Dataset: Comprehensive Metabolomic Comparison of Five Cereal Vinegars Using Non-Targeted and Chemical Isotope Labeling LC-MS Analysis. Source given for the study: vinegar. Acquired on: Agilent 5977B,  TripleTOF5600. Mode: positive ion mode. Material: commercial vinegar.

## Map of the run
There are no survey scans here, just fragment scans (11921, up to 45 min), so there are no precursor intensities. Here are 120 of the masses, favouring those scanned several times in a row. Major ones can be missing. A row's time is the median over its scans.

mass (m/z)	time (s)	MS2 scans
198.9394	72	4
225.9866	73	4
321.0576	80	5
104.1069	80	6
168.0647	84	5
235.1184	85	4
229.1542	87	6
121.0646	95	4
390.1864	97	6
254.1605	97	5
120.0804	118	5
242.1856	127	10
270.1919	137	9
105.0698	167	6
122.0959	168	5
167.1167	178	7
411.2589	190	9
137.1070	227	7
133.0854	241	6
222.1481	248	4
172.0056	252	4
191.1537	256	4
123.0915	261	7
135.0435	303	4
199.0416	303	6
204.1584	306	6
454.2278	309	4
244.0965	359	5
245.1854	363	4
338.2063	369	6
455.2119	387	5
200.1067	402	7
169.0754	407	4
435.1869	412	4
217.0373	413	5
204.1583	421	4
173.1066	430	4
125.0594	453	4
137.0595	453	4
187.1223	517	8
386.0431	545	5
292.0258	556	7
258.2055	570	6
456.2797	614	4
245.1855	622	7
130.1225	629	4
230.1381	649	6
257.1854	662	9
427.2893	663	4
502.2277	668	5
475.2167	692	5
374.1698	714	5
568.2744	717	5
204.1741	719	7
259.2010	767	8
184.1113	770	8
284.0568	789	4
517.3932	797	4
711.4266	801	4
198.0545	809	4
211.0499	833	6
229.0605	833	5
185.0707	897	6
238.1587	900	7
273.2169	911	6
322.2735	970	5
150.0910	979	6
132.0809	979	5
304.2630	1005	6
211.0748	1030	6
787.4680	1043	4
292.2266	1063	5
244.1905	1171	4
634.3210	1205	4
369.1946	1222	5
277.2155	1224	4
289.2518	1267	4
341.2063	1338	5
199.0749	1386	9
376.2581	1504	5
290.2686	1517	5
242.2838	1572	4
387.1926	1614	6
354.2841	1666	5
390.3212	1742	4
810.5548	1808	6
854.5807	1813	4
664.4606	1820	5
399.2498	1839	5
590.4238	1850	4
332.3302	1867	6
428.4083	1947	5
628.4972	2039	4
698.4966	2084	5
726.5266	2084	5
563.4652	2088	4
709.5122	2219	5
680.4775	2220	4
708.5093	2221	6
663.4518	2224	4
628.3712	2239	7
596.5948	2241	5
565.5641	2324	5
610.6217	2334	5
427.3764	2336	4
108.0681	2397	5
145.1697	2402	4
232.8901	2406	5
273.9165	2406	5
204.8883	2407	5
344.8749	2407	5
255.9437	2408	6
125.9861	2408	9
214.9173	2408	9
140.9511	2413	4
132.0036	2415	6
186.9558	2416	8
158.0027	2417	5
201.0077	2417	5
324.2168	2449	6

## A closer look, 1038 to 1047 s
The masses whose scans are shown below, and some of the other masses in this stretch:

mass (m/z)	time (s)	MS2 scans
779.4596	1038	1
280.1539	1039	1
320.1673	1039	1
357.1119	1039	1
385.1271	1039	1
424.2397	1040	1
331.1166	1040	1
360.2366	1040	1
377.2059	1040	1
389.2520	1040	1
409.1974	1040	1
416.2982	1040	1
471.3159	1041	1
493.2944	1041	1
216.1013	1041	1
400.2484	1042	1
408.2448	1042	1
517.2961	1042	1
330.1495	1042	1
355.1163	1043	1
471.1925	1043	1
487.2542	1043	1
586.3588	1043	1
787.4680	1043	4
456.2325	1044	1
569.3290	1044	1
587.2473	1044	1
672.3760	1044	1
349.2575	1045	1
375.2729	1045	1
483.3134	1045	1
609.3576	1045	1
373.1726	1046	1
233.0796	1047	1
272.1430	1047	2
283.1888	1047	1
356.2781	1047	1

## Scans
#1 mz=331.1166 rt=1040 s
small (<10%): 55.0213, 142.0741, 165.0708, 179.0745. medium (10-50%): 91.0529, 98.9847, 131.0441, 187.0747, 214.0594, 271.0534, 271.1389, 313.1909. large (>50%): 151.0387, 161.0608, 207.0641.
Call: C18H19O6+; most likely C18H18O6 as [M+H]+. No structure assigned. Confidence 0.93.
Peak formulas, by exact mass: 151.0387: C8H7O3+; 161.0608: C10H9O2+; 165.0708: C13H9+; 187.0747: C12H11O2+; 207.0641: C11H11O4+
Ranked candidates for C18H18O6 [M+H]+: COc1ccc(C(=O)CC(=O)c2ccc(OC)c(OC)c2)c(O)c1 37%; COc1ccc(C(=O)C=Cc2cc(O)c(OC)c(OC)c2)c(O)c1 4%; 1,4-bis(2-hydroxy-4-methoxyphenyl)butane-1,4-dione, COc1ccc(C(=O)CCC(=O)c2ccc(OC)cc2O)c(O)c1 4%; none of these 55%

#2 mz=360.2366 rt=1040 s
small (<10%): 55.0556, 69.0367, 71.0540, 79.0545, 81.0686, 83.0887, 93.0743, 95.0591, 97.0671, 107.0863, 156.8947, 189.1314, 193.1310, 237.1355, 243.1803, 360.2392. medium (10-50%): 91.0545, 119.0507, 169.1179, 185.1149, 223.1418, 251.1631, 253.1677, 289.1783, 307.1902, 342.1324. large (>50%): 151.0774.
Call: Tentative composition C18H34NO6+. The call may need more than this one scan.

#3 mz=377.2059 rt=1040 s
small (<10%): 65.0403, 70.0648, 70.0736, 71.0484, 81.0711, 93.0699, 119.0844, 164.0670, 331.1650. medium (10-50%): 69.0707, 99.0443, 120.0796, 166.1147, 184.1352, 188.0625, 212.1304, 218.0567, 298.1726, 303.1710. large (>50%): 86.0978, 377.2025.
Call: Fragments with one fitting formula: 70.0648 C4H8N+, 69.0707 C5H9+. No formula scored well. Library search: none.

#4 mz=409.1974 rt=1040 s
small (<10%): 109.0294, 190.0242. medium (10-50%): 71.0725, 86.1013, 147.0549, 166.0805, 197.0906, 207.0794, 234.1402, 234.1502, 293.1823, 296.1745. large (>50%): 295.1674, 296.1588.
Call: Fragments with one fitting formula: 109.0294 C6H5O2+. No formula scored well. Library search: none.

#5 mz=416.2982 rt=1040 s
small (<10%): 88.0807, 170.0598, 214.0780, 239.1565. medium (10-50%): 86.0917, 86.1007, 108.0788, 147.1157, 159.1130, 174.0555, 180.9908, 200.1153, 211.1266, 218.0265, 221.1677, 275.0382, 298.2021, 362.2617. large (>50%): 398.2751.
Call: Tentative composition C22H42NO6+. Another ion of the same compound would help confirm this.

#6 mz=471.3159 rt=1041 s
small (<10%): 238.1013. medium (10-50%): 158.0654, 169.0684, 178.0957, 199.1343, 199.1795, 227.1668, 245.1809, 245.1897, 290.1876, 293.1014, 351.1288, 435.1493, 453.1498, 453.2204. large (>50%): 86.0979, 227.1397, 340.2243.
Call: C23H43N4O6+; most likely C23H42N4O6 as [M+H]+. No structure assigned. Confidence 0.74.
Peak formulas, by exact mass: 199.1343: C11H19O3+; 199.1795: C11H23N2O+; 227.1397: C11H19N2O3+; 227.1668: C16H21N+•; 245.1897: C17H25O+; 290.1876: C18H26O3+•; 340.2243: C17H30N3O4+
Ranked candidates for C23H42N4O6 [M+H]+: CCC(C)C(NC(=O)C(NC(=O)C1CC(O)CN1C(=O)C(N)CC(C)C)C(C)CC)C(=O)O (in silico) 17%; none of these 83%

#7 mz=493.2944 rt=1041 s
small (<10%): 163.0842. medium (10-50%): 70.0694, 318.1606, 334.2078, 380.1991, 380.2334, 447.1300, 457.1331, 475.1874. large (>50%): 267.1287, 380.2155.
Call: Appears at about the same time as scan 6, and together they fit one molecule, C23H42N4O6, as [M+H]+ there and [M+Na]+ here. The ion is then C23H42N4NaO6+.
Peak formulas, by exact mass: 163.0842: C7H12N2NaO+; 267.1287: C8H19N4O6+; 380.2155: C17H31N3NaO5+

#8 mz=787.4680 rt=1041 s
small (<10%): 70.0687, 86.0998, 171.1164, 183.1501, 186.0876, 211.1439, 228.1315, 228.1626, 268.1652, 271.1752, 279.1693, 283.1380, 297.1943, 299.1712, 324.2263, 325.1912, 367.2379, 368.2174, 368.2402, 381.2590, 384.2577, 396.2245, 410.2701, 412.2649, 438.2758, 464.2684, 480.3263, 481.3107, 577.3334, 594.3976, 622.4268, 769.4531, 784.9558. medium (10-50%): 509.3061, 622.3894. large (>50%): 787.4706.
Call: C39H63N8O9+; most likely C39H62N8O9 as [M+H]+. No structure assigned. Confidence 0.95.
Peak formulas, by exact mass: 171.1164: C13H15+; 183.1501: C10H19N2O+; 186.0876: C7H12N3O3+; 211.1439: C11H19N2O2+; 228.1315: C5H18N5O5+; 268.1652: C13H22N3O3+; 325.1912: C20H25N2O2+; 438.2758: C26H36N3O3+; 464.2684: C26H34N5O3+; 787.4706: C39H63N8O9+ (precursor)

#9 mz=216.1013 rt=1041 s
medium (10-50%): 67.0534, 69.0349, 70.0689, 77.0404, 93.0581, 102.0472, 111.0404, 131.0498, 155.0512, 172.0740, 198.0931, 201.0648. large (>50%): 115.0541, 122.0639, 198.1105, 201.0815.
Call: C13H14NO2+; most likely C13H13NO2 as [M+H]+. No structure assigned.

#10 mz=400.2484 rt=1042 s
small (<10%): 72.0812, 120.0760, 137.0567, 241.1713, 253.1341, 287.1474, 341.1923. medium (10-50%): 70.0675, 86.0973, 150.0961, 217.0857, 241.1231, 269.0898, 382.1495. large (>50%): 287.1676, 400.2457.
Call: Fragments with one fitting formula: 86.0973 C5H12N+, 72.0812 C4H10N+. No formula scored well. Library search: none.

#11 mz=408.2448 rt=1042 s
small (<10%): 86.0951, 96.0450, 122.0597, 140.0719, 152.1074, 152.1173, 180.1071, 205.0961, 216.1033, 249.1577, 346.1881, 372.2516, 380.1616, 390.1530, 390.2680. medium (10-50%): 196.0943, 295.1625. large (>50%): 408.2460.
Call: Tentative composition C19H35N3NaO5+. Another ion of the same compound would help confirm this. Confidence 0.59.
Peak formulas, by exact mass: 96.0450: C5H6NO+; 140.0719: C7H10NO2+; 152.1074: C9H14NO+; 216.1033: C13H14NO2+; 249.1577: C12H22N2NaO2+; 295.1625: C13H24N2NaO4+; 372.2516: C18H34N3O5+ loss of CHNa; 408.2460: C19H35N3NaO5+ (precursor)

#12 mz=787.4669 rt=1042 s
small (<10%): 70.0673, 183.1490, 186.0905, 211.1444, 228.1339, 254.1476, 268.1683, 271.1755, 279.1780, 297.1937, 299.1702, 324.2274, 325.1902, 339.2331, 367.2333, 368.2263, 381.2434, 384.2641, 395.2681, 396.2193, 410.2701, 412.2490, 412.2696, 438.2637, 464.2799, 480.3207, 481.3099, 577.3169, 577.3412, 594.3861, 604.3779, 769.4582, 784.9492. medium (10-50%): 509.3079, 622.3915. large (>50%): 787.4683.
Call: C39H63N8O9+; most likely C39H62N8O9 as [M+H]+. No structure assigned. Confidence 0.94.
Peak formulas, by exact mass: 183.1490: C10H19N2O+; 186.0905: C12H12NO+; 211.1444: C11H19N2O2+; 228.1339: C10H18N3O3+; 279.1780: C9H23N6O4+; 324.2274: C17H30N3O3+; 384.2641: C23H34N3O2+; 769.4582: C39H61N8O8+ loss of H2O; 787.4683: C39H63N8O9+ (precursor)

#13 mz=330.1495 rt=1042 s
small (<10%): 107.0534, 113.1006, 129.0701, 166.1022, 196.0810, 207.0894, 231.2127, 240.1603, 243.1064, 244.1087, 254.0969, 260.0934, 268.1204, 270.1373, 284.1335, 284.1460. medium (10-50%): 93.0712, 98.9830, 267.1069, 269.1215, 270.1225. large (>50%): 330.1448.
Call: Precursor loses CH2O2 to 284.1460. Fragments with one fitting formula: 129.0701 C10H9+. No formula scored well. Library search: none.

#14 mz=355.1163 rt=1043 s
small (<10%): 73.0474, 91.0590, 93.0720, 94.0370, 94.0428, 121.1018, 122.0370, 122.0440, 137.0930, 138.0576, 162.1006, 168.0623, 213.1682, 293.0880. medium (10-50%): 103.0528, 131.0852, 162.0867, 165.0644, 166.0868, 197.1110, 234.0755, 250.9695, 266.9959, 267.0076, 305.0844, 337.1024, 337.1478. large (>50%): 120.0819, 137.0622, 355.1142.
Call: Fragments with one fitting formula: 131.0852 C10H11+, 121.1018 C9H13+, 120.0819 C8H10N+. No formula scored well. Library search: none.

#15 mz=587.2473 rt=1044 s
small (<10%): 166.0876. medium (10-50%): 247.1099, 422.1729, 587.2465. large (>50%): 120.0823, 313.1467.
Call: Tentative composition C32H35N4O7+. Confidence 0.85.
Peak formulas, by exact mass: 247.1099: C16H13N3+•; 587.2465: C32H35N4O7+ (precursor)

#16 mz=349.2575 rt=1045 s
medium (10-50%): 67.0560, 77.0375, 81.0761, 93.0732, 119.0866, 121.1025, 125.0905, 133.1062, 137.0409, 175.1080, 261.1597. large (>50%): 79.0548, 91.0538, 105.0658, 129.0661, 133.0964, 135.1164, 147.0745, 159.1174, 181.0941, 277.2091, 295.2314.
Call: Fragments with one fitting formula: 159.1174 C12H15+, 135.1164 C10H15+, 133.0964 C5H13N2O2+, 119.0866 C9H11+, 91.0538 C7H7+, 79.0548 C6H7+. No formula scored well. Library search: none.

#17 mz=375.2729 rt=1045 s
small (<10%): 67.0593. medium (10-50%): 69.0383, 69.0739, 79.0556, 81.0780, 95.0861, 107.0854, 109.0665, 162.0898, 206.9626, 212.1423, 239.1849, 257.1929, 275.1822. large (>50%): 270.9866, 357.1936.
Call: Fragments with one fitting formula: 107.0854 C8H11+, 95.0861 C7H11+. No formula scored well. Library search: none.

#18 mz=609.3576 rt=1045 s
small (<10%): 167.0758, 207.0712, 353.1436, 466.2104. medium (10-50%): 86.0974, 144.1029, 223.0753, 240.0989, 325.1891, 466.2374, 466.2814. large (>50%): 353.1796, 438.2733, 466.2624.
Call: Fragments with one fitting formula: 144.1029 C7H14NO2+, 86.0974 C5H12N+. No formula scored well. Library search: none.

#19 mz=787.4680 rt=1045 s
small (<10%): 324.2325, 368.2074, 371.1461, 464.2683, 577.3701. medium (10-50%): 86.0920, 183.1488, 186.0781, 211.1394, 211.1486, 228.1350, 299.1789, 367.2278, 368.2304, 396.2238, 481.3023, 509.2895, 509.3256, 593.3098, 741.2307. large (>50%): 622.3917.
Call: C39H63N8O9+; most likely C39H62N8O9 as [M+H]+. No structure assigned. This scan alone may not settle the call. Confidence 0.88.
Peak formulas, by exact mass: 183.1488: C10H19N2O+; 186.0781: C9H8N5+; 211.1394: C6H19N4O4+; 211.1486: C16H19+; 228.1350: C10H18N3O3+; 324.2325: C22H30NO+; 464.2683: C26H34N5O3+

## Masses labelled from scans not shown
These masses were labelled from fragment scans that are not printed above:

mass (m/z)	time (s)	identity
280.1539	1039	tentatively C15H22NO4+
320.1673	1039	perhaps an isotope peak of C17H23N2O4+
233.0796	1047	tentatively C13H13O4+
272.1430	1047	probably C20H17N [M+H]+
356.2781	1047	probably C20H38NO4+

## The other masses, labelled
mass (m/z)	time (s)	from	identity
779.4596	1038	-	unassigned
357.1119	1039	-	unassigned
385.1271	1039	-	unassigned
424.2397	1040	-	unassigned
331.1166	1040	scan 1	probably C18H18O6 [M+H]+
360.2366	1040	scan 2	tentatively C18H34NO6+
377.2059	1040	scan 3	unassigned
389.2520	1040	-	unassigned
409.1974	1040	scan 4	unassigned
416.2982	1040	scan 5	tentatively C22H42NO6+
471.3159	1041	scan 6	probably C23H42N4O6 [M+H]+
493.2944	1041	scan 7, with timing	probably [M+Na]+ of the molecule that gives 471.3159 (C23H42N4O6)
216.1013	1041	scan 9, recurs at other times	probably C13H13NO2 [M+H]+ (perhaps background, or a peak's tail)
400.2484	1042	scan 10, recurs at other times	unassigned (perhaps background, or a peak's tail)
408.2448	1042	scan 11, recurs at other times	tentatively C19H35N3NaO5+ (perhaps background, or a peak's tail)
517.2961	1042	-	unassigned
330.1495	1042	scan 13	unassigned
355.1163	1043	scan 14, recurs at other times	unassigned (perhaps background, or a peak's tail)
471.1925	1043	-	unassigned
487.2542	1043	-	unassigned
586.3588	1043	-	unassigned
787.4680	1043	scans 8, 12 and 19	probably C39H62N8O9 [M+H]+
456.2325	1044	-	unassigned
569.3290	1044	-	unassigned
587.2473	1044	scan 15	tentatively C32H35N4O7+
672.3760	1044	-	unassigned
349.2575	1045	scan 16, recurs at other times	unassigned (perhaps background, or a peak's tail)
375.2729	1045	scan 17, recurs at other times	unassigned (perhaps background, or a peak's tail)
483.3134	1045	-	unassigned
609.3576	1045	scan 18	unassigned
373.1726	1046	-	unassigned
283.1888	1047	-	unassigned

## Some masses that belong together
- At 1041 s, 2 masses probably come from one molecule, C23H42N4O6: 471.3159 [M+H]+ and 493.2944 [M+Na]+.